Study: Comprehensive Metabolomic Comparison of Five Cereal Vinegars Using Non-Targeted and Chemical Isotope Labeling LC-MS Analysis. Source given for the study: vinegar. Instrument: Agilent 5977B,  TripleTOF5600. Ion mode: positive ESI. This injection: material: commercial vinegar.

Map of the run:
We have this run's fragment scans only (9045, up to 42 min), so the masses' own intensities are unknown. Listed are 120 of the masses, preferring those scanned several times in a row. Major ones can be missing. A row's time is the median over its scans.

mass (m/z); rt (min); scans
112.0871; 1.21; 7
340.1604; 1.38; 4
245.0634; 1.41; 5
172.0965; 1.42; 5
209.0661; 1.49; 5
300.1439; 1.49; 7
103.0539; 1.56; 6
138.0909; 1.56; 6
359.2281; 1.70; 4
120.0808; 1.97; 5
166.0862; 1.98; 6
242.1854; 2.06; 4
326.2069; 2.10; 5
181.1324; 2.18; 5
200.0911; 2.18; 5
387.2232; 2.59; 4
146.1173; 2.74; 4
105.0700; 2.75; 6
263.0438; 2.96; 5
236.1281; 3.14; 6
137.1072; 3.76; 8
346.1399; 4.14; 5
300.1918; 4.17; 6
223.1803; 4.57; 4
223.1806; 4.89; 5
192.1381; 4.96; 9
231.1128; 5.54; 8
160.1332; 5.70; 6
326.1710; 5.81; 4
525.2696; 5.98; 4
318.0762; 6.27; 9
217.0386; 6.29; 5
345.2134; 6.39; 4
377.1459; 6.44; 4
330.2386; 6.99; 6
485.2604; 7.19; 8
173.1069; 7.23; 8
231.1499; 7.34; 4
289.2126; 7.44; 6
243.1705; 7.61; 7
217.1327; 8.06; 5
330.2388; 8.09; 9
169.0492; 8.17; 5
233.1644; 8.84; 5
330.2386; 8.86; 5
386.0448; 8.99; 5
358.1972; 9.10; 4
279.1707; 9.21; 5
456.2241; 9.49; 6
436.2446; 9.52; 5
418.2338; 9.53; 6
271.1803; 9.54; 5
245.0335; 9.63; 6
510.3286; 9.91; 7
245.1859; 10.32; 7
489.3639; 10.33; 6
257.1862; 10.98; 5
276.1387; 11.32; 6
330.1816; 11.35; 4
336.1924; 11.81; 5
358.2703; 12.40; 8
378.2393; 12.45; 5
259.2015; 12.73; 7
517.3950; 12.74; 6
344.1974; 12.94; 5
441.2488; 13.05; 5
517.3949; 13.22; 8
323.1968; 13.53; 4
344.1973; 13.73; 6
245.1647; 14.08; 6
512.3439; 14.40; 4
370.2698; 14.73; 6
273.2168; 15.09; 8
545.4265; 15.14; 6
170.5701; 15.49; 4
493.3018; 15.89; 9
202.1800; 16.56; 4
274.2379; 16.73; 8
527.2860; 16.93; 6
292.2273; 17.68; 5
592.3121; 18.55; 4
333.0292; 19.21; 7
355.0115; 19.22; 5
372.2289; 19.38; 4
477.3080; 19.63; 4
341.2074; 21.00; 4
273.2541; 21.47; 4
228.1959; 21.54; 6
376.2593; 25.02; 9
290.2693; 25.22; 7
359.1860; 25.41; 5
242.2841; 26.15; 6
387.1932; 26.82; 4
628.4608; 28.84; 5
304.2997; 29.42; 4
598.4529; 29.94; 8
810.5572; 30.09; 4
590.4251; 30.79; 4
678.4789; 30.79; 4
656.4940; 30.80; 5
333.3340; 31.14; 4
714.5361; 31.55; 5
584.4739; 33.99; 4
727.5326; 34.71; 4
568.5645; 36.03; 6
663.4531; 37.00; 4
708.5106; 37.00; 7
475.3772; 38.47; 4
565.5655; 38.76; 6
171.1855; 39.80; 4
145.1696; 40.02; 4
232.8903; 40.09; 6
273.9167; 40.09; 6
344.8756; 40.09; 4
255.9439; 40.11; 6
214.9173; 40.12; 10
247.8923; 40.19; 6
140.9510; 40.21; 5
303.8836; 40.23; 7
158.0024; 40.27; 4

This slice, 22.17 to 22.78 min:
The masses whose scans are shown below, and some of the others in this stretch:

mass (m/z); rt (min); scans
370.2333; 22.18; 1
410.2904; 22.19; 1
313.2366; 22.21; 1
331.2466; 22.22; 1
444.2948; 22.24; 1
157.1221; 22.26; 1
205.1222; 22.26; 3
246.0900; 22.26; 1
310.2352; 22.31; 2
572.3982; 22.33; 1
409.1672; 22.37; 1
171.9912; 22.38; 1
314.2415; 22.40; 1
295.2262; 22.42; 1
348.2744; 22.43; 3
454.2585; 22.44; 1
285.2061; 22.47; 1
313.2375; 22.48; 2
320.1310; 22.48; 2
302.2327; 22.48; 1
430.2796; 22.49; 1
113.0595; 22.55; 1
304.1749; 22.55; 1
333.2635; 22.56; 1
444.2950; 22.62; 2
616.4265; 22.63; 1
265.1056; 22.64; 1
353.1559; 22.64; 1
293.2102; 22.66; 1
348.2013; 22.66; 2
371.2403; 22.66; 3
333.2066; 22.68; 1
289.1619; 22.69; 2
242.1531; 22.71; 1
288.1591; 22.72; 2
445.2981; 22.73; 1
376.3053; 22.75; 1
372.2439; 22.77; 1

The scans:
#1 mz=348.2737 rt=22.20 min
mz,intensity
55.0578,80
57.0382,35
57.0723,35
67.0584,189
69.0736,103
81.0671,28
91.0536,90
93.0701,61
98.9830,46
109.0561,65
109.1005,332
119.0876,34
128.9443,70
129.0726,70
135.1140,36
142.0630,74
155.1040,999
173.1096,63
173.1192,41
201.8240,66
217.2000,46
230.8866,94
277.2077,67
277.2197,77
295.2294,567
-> Likely formula C18H34O5 ([M+NH4]+, ion C18H38NO5+). Some main peaks are unassigned, so the spectrum may be mixed.

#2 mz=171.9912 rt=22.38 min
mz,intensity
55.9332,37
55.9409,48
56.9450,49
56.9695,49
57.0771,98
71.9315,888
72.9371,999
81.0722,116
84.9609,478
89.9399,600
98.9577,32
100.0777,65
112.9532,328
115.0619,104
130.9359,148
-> Likely inorganic or metal-containing ion. Estimated probability 0.80.

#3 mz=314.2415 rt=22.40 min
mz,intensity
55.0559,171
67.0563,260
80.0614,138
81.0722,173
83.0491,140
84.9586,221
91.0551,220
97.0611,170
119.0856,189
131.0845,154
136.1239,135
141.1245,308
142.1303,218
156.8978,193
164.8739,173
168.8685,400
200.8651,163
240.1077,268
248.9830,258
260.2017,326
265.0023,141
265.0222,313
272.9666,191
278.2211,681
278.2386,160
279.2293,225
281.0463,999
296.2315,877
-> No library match. Formula: undetermined. Precursor loses H2O to 296.2315, 2 H2O to 278.2211. Small ions: 91.0551 C7H7+. Often a marker: 91.0551 (benzyl or tropylium); isomers are possible.

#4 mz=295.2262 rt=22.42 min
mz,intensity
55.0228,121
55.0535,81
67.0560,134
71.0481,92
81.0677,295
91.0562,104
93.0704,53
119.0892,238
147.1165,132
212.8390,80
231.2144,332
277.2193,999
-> This mass peaks at the same time as that of scan 1, and together they fit one molecule, C18H34O5, as [M+NH4]+ there and [M+H-2H2O]+ here. That would make the ion C18H31O3+.

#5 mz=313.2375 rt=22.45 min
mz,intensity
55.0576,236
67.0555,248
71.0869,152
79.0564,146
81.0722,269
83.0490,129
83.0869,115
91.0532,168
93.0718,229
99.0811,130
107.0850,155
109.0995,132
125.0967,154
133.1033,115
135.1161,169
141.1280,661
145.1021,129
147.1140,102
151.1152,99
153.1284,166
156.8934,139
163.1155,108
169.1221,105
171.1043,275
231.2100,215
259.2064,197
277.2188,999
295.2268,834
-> Composition C18H33O4+; not identified further. Estimated probability 1.00.
Peak assignments:
- 295.2268: C18H31O3+ (loss of H2O)
- 259.2064: C18H27O+ (loss of 3 H2O)
- 231.2100: C17H27+
- 169.1221: C10H17O2+
- 153.1284: C10H17O+
- 145.1021: C11H13+
- 141.1280: C9H17O+
- 135.1161: C10H15+
- 125.0967: C8H13O+
- 107.0850: C8H11+
- 99.0811: C6H11O+
- 91.0532: C7H7+
- 83.0490: C5H7O+
- 67.0555: C5H7+

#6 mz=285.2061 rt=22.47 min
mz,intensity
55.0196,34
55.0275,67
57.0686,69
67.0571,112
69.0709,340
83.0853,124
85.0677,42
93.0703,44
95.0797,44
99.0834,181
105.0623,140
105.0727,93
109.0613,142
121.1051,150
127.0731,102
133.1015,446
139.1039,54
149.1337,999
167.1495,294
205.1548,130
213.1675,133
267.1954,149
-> Likely formula C16H28O4 ([M+H]+, ion C16H29O4+). Estimated probability 0.77.
Peak assignments:
- 267.1954: C16H27O3+ (loss of H2O)
- 149.1337: C11H17+
- 133.1015: C10H13+
- 93.0703: C7H9+
- 83.0853: C6H11+
- 69.0709: C5H9+

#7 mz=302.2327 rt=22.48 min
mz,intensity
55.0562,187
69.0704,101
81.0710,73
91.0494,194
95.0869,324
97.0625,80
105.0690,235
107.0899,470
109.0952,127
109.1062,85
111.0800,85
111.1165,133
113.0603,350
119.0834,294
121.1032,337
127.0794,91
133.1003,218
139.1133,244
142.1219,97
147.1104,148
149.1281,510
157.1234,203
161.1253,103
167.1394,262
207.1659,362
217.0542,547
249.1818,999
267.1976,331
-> Appears at about the same time as scan 6, and together they fit one molecule, C16H28O4, as [M+H]+ there and [M+NH4]+ here. The ion is then C16H32NO4+.

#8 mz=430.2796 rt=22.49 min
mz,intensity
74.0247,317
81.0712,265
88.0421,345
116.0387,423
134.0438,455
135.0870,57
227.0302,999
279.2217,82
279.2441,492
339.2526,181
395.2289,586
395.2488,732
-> Best ion formula, uncertain: C22H40NO7+.

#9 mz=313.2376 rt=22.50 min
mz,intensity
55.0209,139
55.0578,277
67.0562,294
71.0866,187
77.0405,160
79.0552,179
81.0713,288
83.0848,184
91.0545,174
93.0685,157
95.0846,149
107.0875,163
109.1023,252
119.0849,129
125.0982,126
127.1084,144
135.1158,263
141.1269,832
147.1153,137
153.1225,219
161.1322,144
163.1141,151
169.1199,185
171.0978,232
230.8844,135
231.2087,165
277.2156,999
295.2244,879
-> Best ion formula, uncertain: C18H33O4+. A better scan would help confirm this.

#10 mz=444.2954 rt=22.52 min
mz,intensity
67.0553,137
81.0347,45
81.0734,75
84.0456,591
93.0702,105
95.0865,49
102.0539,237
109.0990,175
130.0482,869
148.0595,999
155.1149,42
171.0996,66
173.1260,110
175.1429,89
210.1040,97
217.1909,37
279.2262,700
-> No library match. Formula: undetermined. Small ions: 93.0702 C7H9+, 84.0456 C4H6NO+, 67.0553 C5H7+. Often a marker: 84.0456 (glutamate or glutamine fragment); isomers are possible.

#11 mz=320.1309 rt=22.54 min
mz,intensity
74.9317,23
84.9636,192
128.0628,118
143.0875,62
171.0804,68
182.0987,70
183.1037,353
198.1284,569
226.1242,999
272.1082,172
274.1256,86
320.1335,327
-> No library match. Ranked ion formulas (unconfirmed): C17H19FNO4+ 0.49.

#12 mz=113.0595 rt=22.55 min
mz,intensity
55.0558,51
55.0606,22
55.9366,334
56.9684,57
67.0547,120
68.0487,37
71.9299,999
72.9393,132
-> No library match. Formula: undetermined. Precursor loses CH2O2 to 67.0547. Small ions: 67.0547 C5H7+.

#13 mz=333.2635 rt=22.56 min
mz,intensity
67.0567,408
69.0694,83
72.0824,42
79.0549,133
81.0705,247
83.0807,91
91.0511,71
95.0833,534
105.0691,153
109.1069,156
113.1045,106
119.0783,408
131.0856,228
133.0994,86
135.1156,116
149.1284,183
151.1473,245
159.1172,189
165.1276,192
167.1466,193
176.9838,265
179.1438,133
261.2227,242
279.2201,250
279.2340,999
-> Likely formula C18H36O5 ([M+H]+, ion C18H37O5+). Estimated probability 0.90.
Candidates for C18H36O5 [M+H]+, with the chance of each:
- 7,10,12-trihydroxyoctadecanoic acid, CCCCCCC(O)CC(O)CCC(O)CCCCCC(=O)O, p=0.04
- 9,10,13-trihydroxystearic acid, CCCCCC(O)CCC(O)C(O)CCCCCCCC(=O)O, p=0.03
- Isophloionolic acid, O=C(O)CCCCCCCC(O)C(O)CCCCCCCCO, p=0.03
- none of these, p=0.90
Peak assignments:
- 279.2340: C18H31O2+ (loss of 3 H2O)
- 261.2227: C18H29O+
- 179.1438: C12H19O+
- 165.1276: C11H17O+
- 159.1172: C12H15+
- 151.1473: C11H19+
- 131.0856: C10H11+
- 105.0691: C8H9+
- 81.0705: C6H9+
- 79.0549: C6H7+
- 69.0694: C5H9+

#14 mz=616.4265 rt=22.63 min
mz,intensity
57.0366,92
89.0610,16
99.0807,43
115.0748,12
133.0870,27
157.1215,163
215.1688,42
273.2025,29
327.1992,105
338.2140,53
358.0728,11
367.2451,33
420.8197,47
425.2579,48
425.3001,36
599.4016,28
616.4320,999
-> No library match. Formula: undetermined. Precursor loses NH3 to 599.4016. Small ions: 133.0870 C6H13O3+, 89.0610 C4H9O2+. Often a marker: 133.0870 (polyethylene glycol unit); isomers are possible.

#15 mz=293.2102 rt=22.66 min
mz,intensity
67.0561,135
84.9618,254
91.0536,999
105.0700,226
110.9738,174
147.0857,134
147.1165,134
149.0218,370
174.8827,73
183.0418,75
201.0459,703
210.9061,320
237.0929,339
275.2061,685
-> Best ion formula, uncertain: C18H29O3+. The call may need more than this one scan.

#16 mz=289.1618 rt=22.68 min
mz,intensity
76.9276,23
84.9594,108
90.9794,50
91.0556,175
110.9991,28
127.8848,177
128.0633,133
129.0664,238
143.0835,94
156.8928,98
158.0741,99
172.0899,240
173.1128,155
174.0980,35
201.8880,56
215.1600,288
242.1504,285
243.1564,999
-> Composition C17H22NO3+; not identified further. What was isolated is the M+1 isotope of that ion.

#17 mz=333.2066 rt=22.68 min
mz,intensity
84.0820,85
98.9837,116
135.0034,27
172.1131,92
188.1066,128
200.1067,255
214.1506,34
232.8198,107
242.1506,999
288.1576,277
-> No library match. Formula: undetermined. Small ions: 172.1131 C12H14N+, 84.0820 C5H10N+.

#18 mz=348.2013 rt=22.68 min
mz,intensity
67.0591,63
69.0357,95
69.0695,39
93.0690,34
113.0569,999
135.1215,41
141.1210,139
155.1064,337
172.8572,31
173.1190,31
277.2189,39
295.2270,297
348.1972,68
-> Best ion formula, uncertain: C16H30NO7+. Some main peaks are unassigned, so the spectrum may be mixed.

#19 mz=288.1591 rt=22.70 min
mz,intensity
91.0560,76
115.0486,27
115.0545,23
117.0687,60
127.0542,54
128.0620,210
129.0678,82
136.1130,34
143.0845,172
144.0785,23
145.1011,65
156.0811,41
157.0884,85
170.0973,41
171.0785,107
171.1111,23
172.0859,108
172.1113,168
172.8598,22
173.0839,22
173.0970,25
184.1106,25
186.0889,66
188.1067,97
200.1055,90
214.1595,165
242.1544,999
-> Composition C17H22NO3+; not identified further. Estimated probability 1.00.
Peak assignments:
- 242.1544: C16H20NO+ (loss of CH2O2)
- 214.1595: C15H20N+ (loss of C2H2O3)
- 188.1067: C12H14NO+
- 172.1113: C12H14N+
- 170.0973: C12H12N+
- 156.0811: C11H10N+
- 145.1011: C11H13+
- 128.0620: C10H8+•
- 127.0542: C10H7+

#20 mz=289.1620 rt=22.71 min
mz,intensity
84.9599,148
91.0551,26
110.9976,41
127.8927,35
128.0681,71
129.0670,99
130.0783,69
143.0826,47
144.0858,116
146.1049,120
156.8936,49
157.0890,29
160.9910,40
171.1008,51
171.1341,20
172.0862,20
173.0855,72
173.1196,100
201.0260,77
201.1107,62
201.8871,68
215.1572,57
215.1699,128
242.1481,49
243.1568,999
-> Composition C17H22NO3+; not identified further. What was isolated is the M+1 isotope of that ion.

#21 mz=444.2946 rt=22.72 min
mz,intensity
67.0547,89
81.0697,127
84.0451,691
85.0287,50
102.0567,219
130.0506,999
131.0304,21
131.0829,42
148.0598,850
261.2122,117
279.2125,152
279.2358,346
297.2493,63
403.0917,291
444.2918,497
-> Tentatively 2-(17-carboxyheptadecanoylamino)pentanedioic acid, O=C(O)CCCCCCCCCCCCCCCCC(=O)NC(CCC(=O)O)C(=O)O or a related isomer (C23H41NO7, [M+H]+). Estimated probability 0.52.
Candidates for C23H41NO7 [M+H]+, with the chance of each:
- 2-(17-carboxyheptadecanoylamino)pentanedioic acid, O=C(O)CCCCCCCCCCCCCCCCC(=O)NC(CCC(=O)O)C(=O)O, p=0.17
- O=C(O)CCC(NC(=O)CCCCCCCC1OC1CCCCCCCCO)C(=O)O (in silico), p=0.05
- CCCCCCC(O)CC1OC1CCCCCCCC(=O)NC(CCC(=O)O)C(=O)O (in silico), p=0.04
- none of these, p=0.74
Peak assignments:
- 444.2918: precursor
- 279.2125: C21H27+
- 148.0598: C5H10NO4+
- 130.0506: C5H8NO3+
- 85.0287: C4H5O2+
- 84.0451: C4H6NO+
- 81.0697: C6H9+
- 67.0547: C5H7+

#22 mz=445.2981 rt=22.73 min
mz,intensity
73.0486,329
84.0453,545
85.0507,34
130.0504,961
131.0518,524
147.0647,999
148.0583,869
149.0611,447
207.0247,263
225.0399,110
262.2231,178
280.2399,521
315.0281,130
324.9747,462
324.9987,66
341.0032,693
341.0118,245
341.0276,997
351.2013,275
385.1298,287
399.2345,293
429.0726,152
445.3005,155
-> Composition C23H42NO7+; not identified further. What was isolated is the M+1 isotope of that ion.

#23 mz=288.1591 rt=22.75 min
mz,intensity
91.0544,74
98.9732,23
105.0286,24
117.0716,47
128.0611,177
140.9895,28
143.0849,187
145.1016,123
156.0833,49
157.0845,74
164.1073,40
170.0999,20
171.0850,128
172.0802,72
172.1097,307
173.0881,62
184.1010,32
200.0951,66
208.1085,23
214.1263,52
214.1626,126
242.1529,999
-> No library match. Ranked ion formulas (unconfirmed): C17H22NO3+ 0.94. Top candidate: [M+H]+ of C17H21NO3. If C17H22NO3+: assigned product ions: 242.1529 C16H20NO+, 164.1073 C10H14NO+, 145.1016 C11H13+, 143.0849 C11H11+, 91.0544 C7H7+. Precursor loses CH2O2 to 242.1529.

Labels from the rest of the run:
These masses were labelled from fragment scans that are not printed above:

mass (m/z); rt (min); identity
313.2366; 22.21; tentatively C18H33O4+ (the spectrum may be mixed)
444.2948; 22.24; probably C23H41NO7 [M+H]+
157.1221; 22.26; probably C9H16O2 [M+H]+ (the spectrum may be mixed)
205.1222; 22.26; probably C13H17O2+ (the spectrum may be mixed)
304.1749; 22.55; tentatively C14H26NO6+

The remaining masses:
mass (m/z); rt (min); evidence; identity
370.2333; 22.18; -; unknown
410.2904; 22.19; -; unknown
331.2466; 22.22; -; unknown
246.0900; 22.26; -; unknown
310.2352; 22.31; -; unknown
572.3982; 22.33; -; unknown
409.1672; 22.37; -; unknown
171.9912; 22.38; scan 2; probably an inorganic or metal-containing ion
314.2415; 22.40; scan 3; unknown
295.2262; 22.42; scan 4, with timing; probably [M+H-2H2O]+ of the molecule that gives 348.2744 (C18H34O5)
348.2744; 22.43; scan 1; probably C18H34O5 [M+NH4]+ (the spectrum may be mixed)
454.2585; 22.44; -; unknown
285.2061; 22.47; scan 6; probably C16H28O4 [M+H]+
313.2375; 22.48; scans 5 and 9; C18H33O4+
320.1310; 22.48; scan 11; unknown
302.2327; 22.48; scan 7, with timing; probably [M+NH4]+ of the molecule that gives 285.2061 (C16H28O4)
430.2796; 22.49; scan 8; tentatively C22H40NO7+
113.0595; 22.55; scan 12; unknown
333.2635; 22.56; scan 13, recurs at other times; probably C18H36O5 [M+H]+ (perhaps background, or a peak's tail)
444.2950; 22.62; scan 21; tentatively 2-(17-carboxyheptadecanoylamino)pentanedioic acid or an isomer, C23H41NO7 [M+H]+
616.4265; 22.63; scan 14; unknown
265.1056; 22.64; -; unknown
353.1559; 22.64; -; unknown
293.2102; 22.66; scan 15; tentatively C18H29O3+
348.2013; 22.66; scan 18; tentatively C16H30NO7+ (the spectrum may be mixed)
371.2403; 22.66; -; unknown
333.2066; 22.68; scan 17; unknown
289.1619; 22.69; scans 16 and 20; perhaps an isotope peak of C17H22NO3+
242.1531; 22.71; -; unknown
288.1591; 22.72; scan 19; C17H22NO3+
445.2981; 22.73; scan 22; perhaps an isotope peak of C23H42NO7+
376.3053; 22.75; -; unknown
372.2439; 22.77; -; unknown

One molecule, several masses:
- At 22.43 min, 2 masses probably come from one molecule, C18H34O5: 348.2744 [M+NH4]+ and 295.2262 [M+H-2H2O]+.
- At 22.47 min, 2 masses probably come from one molecule, C16H28O4: 285.2061 [M+H]+ and 302.2327 [M+NH4]+.